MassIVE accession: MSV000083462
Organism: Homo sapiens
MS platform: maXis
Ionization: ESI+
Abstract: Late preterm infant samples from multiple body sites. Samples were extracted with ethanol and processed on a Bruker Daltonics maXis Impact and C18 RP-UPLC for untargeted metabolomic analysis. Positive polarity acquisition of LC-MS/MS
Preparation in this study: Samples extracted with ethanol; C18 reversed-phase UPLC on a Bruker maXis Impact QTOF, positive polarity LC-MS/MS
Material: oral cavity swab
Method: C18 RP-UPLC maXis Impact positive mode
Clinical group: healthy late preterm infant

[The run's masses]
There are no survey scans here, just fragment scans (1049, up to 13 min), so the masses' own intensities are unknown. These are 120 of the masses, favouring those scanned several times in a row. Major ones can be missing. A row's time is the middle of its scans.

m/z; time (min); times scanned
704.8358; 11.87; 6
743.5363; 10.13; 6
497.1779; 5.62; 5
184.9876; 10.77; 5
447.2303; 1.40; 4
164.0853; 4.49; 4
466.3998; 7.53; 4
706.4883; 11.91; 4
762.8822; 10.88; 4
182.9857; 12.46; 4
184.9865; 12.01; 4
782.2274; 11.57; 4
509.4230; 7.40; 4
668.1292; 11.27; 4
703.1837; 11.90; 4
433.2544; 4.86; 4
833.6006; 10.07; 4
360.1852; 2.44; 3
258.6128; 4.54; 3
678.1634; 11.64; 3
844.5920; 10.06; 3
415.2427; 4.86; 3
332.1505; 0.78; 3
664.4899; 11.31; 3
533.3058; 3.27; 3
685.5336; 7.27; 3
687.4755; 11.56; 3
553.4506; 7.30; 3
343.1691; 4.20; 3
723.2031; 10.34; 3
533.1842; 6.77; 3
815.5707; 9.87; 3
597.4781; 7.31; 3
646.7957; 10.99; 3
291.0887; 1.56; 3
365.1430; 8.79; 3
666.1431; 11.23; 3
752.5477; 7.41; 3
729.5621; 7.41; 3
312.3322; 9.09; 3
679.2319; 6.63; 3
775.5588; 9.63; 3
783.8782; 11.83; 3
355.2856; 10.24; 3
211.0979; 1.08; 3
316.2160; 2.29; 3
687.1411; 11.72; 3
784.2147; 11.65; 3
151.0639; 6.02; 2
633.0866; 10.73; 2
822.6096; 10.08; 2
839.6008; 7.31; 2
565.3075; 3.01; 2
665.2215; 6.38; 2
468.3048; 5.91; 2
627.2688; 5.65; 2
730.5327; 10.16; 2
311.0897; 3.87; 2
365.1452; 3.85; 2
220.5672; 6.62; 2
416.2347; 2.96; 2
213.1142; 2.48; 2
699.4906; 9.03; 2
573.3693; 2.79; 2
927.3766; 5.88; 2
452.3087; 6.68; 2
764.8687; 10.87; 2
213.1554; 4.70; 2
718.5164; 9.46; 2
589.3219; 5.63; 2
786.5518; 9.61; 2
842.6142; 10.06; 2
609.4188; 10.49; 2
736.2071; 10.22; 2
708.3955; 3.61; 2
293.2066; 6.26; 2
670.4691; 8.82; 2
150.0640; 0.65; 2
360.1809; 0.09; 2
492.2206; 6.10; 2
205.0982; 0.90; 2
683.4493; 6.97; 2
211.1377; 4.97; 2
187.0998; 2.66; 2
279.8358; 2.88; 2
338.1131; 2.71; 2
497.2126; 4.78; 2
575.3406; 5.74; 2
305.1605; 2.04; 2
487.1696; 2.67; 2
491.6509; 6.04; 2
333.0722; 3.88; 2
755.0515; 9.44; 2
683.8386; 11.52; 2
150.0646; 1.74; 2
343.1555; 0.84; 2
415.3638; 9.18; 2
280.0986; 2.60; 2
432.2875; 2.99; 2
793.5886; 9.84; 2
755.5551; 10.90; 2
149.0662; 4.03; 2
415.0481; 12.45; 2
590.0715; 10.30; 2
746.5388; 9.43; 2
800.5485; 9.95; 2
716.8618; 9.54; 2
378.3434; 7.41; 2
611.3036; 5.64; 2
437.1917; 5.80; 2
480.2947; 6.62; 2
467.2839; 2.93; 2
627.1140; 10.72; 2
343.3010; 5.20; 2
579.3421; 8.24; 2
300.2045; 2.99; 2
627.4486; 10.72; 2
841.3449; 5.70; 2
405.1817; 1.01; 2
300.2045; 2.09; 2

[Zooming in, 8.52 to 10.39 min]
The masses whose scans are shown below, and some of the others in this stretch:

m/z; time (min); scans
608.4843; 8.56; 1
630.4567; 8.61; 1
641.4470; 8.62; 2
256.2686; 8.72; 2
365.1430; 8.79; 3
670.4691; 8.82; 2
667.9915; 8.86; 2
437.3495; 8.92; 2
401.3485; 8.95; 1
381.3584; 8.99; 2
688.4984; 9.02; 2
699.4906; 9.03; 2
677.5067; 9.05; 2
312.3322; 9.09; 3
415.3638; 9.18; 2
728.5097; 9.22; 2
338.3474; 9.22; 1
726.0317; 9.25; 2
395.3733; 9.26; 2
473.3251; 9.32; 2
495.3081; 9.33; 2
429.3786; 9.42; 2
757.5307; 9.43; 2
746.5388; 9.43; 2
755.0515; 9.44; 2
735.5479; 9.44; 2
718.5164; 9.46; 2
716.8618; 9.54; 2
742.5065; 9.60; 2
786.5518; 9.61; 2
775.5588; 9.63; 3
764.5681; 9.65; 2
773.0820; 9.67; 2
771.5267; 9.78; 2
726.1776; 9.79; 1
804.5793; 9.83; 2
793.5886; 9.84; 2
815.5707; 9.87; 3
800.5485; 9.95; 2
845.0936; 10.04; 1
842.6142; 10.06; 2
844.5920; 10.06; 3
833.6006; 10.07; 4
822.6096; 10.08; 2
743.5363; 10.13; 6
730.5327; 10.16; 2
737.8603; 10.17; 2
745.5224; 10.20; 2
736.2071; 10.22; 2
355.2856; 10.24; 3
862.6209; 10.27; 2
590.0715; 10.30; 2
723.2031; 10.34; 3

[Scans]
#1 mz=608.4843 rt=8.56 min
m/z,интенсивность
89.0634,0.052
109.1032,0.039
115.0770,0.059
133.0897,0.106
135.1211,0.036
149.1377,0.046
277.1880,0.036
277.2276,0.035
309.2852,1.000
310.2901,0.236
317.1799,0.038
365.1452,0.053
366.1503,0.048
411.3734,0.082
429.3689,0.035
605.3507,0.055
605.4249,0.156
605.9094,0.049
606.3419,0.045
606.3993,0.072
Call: Ion formula probably C34H67NNaO6+. Another ion of the same compound would help confirm this. Some main peaks are unassigned, so the spectrum may be mixed.

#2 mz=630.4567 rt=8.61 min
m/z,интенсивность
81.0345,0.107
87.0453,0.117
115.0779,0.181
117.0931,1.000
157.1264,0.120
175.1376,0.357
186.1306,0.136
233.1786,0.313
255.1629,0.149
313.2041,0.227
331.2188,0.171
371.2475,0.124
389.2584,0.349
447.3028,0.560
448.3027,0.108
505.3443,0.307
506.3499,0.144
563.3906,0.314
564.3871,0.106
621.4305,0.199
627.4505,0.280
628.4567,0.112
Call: Ion formula probably C32H65NNaO9+. Another ion of the same compound would help confirm this.

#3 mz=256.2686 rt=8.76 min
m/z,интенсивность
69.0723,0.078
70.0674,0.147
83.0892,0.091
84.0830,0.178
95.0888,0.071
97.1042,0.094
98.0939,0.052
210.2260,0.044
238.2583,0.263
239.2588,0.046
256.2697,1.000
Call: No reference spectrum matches. Formula: undetermined. Mass differences fit H2O to 238.2583, C2H6O to 210.2260.

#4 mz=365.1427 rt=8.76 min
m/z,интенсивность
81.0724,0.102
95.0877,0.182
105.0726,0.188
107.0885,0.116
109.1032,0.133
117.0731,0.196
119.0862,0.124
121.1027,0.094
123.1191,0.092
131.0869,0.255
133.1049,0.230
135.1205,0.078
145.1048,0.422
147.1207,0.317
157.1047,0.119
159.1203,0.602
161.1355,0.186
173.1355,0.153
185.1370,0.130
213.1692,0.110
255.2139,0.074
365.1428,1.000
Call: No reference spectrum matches. Ranked ion formulas (unconfirmed): C19H25O5S+ 0.34. Low-mass fragments fit 121.1027 C9H13+, 109.1032 C8H13+.

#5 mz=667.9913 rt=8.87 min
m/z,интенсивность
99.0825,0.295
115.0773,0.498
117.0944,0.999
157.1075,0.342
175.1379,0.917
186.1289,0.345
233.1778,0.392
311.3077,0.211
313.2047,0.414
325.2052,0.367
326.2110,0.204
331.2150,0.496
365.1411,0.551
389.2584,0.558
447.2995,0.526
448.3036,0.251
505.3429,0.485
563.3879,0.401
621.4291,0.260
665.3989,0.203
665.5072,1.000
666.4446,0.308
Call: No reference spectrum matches. Formula: undetermined. Low-mass fragments fit 115.0773 C6H11O2+, 99.0825 C6H11O+.

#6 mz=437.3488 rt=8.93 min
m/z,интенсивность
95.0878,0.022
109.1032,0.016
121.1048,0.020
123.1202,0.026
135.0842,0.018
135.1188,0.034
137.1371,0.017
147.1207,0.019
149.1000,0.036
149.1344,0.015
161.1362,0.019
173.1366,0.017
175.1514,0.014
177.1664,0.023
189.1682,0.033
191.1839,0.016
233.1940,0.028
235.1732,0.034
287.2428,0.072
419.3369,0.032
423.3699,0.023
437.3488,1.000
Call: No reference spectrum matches. Formula: undetermined. Mass differences fit H2O to 419.3369. Low-mass fragments fit 149.1344 C11H17+, 135.1188 C10H15+, 109.1032 C8H13+.

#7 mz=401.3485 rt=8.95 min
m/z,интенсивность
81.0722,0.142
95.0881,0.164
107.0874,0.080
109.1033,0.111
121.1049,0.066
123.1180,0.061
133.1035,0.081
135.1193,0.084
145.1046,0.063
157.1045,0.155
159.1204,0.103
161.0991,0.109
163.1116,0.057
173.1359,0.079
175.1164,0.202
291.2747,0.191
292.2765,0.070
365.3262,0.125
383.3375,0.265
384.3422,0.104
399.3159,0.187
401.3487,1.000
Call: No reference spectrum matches. Formula: undetermined. Mass differences fit H2O to 383.3375, 2 H2O to 365.3262. Low-mass fragments fit 123.1180 C9H15+, 109.1033 C8H13+, 107.0874 C8H11+.

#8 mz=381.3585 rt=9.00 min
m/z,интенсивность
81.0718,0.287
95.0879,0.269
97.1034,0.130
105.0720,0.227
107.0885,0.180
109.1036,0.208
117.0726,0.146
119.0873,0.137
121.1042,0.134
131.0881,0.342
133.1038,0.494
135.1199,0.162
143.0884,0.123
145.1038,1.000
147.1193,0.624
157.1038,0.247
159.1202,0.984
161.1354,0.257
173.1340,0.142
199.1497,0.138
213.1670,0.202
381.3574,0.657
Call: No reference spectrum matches. Formula: undetermined. Low-mass fragments fit 81.0718 C6H9+.

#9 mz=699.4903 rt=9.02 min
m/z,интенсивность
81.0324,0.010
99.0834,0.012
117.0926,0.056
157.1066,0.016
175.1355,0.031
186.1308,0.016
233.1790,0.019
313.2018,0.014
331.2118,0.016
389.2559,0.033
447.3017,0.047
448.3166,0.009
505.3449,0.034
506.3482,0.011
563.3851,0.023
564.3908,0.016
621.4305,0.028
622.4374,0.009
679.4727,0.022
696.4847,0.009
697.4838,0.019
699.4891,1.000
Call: Ion formula probably C39H72O8P+. Another ion of the same compound would help confirm this.

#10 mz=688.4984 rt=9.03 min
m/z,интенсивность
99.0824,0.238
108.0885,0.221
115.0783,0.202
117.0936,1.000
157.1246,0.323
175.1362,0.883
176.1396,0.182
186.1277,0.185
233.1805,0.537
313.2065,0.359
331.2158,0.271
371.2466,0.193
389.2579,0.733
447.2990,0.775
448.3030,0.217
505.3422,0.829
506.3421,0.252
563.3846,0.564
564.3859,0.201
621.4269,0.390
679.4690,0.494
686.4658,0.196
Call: Ion formula probably C37H70NO10+. Another ion of the same compound would help confirm this.
Peak assignments:
  99.0824 C6H11O+
  186.1277 C13H16N+
  389.2579 C20H37O7+
  447.2990 C23H43O8+
  505.3422 C26H49O9+
  563.3846 C29H55O10+

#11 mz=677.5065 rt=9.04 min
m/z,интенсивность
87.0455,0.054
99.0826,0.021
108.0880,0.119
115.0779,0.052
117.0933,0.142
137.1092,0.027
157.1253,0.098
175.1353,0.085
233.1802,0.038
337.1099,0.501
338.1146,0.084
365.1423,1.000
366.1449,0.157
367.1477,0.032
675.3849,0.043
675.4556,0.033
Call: Ion formula probably C37H70N2NaO7+. A better scan would help confirm this.

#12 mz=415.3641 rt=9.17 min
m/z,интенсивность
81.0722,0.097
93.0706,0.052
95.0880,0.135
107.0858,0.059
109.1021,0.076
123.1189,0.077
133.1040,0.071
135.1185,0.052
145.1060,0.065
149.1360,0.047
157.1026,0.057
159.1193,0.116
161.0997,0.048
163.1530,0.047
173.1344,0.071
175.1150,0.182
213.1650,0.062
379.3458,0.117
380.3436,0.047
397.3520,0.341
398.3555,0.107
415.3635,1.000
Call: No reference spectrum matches. Formula: undetermined. Mass differences fit H2O to 397.3520, 2 H2O to 379.3458. Low-mass fragments fit 135.1185 C10H15+, 123.1189 C9H15+, 109.1021 C8H13+, 93.0706 C7H9+.

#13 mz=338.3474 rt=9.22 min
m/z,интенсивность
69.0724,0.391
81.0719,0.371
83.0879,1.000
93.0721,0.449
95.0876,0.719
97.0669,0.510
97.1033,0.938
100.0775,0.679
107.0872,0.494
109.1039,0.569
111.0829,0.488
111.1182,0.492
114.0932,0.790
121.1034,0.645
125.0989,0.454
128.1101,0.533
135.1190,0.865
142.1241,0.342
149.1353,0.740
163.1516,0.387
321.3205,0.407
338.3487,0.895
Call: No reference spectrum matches. Formula: undetermined. Mass differences fit NH3 to 321.3205. Low-mass fragments fit 114.0932 C6H12NO+, 111.1182 C8H15+, 107.0872 C8H11+, 100.0775 C5H10NO+, 97.0669 C6H9O+, 95.0876 C7H11+, 81.0719 C6H9+.

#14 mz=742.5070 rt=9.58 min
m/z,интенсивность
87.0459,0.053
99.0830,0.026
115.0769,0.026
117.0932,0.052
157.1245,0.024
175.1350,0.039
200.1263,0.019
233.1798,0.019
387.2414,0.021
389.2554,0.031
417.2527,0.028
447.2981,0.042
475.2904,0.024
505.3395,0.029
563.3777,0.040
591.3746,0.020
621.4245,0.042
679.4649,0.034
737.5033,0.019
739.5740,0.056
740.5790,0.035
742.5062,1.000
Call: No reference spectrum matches. Formula: undetermined. Low-mass fragments fit 157.1245 C9H17O2+, 87.0459 C4H7O2+.

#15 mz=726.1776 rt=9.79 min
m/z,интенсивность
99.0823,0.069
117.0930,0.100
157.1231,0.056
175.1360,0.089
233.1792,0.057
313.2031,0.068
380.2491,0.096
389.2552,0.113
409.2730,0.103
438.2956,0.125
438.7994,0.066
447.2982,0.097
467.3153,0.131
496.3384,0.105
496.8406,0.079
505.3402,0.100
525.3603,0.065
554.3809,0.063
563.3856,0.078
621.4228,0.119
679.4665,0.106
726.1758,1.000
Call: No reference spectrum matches. Formula: undetermined. Low-mass fragments fit 117.0930 C6H13O2+, 99.0823 C6H11O+.

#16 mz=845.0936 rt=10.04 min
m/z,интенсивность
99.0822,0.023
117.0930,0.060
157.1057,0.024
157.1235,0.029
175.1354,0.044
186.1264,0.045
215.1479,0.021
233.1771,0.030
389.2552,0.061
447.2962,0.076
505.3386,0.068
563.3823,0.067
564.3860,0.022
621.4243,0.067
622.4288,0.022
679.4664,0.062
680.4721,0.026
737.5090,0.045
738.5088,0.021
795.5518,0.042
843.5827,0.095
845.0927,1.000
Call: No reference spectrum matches. Formula: undetermined. Low-mass fragments fit 117.0930 C6H13O2+, 99.0822 C6H11O+.

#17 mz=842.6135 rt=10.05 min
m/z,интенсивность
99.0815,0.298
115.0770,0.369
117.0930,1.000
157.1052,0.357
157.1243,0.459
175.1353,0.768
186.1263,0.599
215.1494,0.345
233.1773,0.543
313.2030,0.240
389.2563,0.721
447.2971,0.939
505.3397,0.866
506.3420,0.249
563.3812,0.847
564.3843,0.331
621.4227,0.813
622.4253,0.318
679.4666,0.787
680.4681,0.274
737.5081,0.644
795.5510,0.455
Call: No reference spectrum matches. Formula: undetermined. Low-mass fragments fit 157.1243 C9H17O2+, 117.0930 C6H13O2+.

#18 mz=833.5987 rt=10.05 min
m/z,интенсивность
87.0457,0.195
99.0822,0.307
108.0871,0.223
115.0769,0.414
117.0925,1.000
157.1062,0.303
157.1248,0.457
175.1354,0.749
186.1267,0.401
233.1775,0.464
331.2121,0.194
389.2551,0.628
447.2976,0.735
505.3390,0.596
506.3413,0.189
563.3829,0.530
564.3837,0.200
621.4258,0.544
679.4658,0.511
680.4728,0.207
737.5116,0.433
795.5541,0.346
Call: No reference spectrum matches. Formula: undetermined. Low-mass fragments fit 99.0822 C6H11O+, 87.0457 C4H7O2+.

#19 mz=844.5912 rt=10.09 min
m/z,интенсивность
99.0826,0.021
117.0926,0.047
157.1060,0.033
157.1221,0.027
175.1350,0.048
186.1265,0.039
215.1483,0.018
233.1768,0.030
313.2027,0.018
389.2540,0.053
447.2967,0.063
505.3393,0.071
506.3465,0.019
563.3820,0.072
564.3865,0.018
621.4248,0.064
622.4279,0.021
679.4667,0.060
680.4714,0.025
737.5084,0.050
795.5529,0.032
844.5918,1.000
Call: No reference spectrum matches. Formula: undetermined.

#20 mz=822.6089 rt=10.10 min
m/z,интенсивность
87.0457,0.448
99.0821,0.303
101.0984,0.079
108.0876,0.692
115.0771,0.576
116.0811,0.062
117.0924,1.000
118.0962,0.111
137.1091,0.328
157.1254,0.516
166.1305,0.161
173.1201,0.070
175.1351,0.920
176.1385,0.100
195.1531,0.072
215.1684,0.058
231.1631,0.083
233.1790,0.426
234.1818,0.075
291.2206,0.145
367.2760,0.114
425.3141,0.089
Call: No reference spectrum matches. Formula: undetermined. Low-mass fragments fit 137.1091 C8H13N2+, 87.0457 C4H7O2+.

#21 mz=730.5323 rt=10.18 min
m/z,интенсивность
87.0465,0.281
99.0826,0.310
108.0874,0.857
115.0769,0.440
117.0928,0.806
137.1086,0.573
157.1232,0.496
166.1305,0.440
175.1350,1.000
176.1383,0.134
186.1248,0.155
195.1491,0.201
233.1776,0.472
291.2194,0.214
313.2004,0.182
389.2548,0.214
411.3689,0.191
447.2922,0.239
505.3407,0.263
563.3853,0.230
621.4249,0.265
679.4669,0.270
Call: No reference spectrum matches. Formula: undetermined. Low-mass fragments fit 137.1086 C8H13N2+, 117.0928 C6H13O2+.

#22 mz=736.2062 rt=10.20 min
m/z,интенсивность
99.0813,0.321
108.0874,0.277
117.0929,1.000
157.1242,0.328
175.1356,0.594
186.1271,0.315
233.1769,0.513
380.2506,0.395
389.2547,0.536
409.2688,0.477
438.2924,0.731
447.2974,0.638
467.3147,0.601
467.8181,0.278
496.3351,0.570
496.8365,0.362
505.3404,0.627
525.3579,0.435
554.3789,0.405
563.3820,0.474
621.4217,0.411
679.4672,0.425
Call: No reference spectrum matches. Formula: undetermined. Low-mass fragments fit 157.1242 C9H17O2+, 117.0929 C6H13O2+.

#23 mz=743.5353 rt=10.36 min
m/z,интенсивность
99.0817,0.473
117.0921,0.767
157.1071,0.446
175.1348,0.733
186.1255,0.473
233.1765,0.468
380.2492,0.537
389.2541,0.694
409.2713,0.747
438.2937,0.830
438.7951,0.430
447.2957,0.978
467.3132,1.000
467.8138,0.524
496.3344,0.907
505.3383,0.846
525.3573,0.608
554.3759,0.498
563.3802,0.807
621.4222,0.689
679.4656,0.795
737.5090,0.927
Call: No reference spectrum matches. Formula: undetermined.

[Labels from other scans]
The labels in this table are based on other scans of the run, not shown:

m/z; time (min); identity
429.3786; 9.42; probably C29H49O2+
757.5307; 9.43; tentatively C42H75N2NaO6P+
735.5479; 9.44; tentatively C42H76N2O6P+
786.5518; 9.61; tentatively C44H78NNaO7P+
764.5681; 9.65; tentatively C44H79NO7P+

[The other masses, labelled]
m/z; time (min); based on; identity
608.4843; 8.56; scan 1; tentatively C34H67NNaO6+ (the spectrum may be mixed)
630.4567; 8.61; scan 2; tentatively C32H65NNaO9+
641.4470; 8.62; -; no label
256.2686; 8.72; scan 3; no label
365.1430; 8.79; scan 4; no label
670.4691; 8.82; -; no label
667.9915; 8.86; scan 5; no label
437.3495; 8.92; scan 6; no label
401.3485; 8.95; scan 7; no label
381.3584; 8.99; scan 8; no label
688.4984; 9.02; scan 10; tentatively C37H70NO10+
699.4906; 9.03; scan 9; tentatively C39H72O8P+
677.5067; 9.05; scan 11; tentatively C37H70N2NaO7+
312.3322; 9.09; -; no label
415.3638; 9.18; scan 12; no label
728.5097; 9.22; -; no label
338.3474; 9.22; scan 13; no label
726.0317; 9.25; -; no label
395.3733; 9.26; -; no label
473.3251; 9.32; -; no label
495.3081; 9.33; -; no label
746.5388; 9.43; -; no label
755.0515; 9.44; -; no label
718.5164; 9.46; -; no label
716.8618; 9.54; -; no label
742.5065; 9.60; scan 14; no label
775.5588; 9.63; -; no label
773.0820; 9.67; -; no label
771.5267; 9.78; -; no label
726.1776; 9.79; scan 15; no label
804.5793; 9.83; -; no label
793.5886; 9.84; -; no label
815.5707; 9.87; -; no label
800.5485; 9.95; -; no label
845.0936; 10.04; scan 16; no label
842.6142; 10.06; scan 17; no label
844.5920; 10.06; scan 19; no label
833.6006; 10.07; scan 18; no label
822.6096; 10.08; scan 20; no label
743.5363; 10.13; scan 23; no label
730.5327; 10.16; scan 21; no label
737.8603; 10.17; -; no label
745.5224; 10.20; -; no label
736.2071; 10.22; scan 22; no label
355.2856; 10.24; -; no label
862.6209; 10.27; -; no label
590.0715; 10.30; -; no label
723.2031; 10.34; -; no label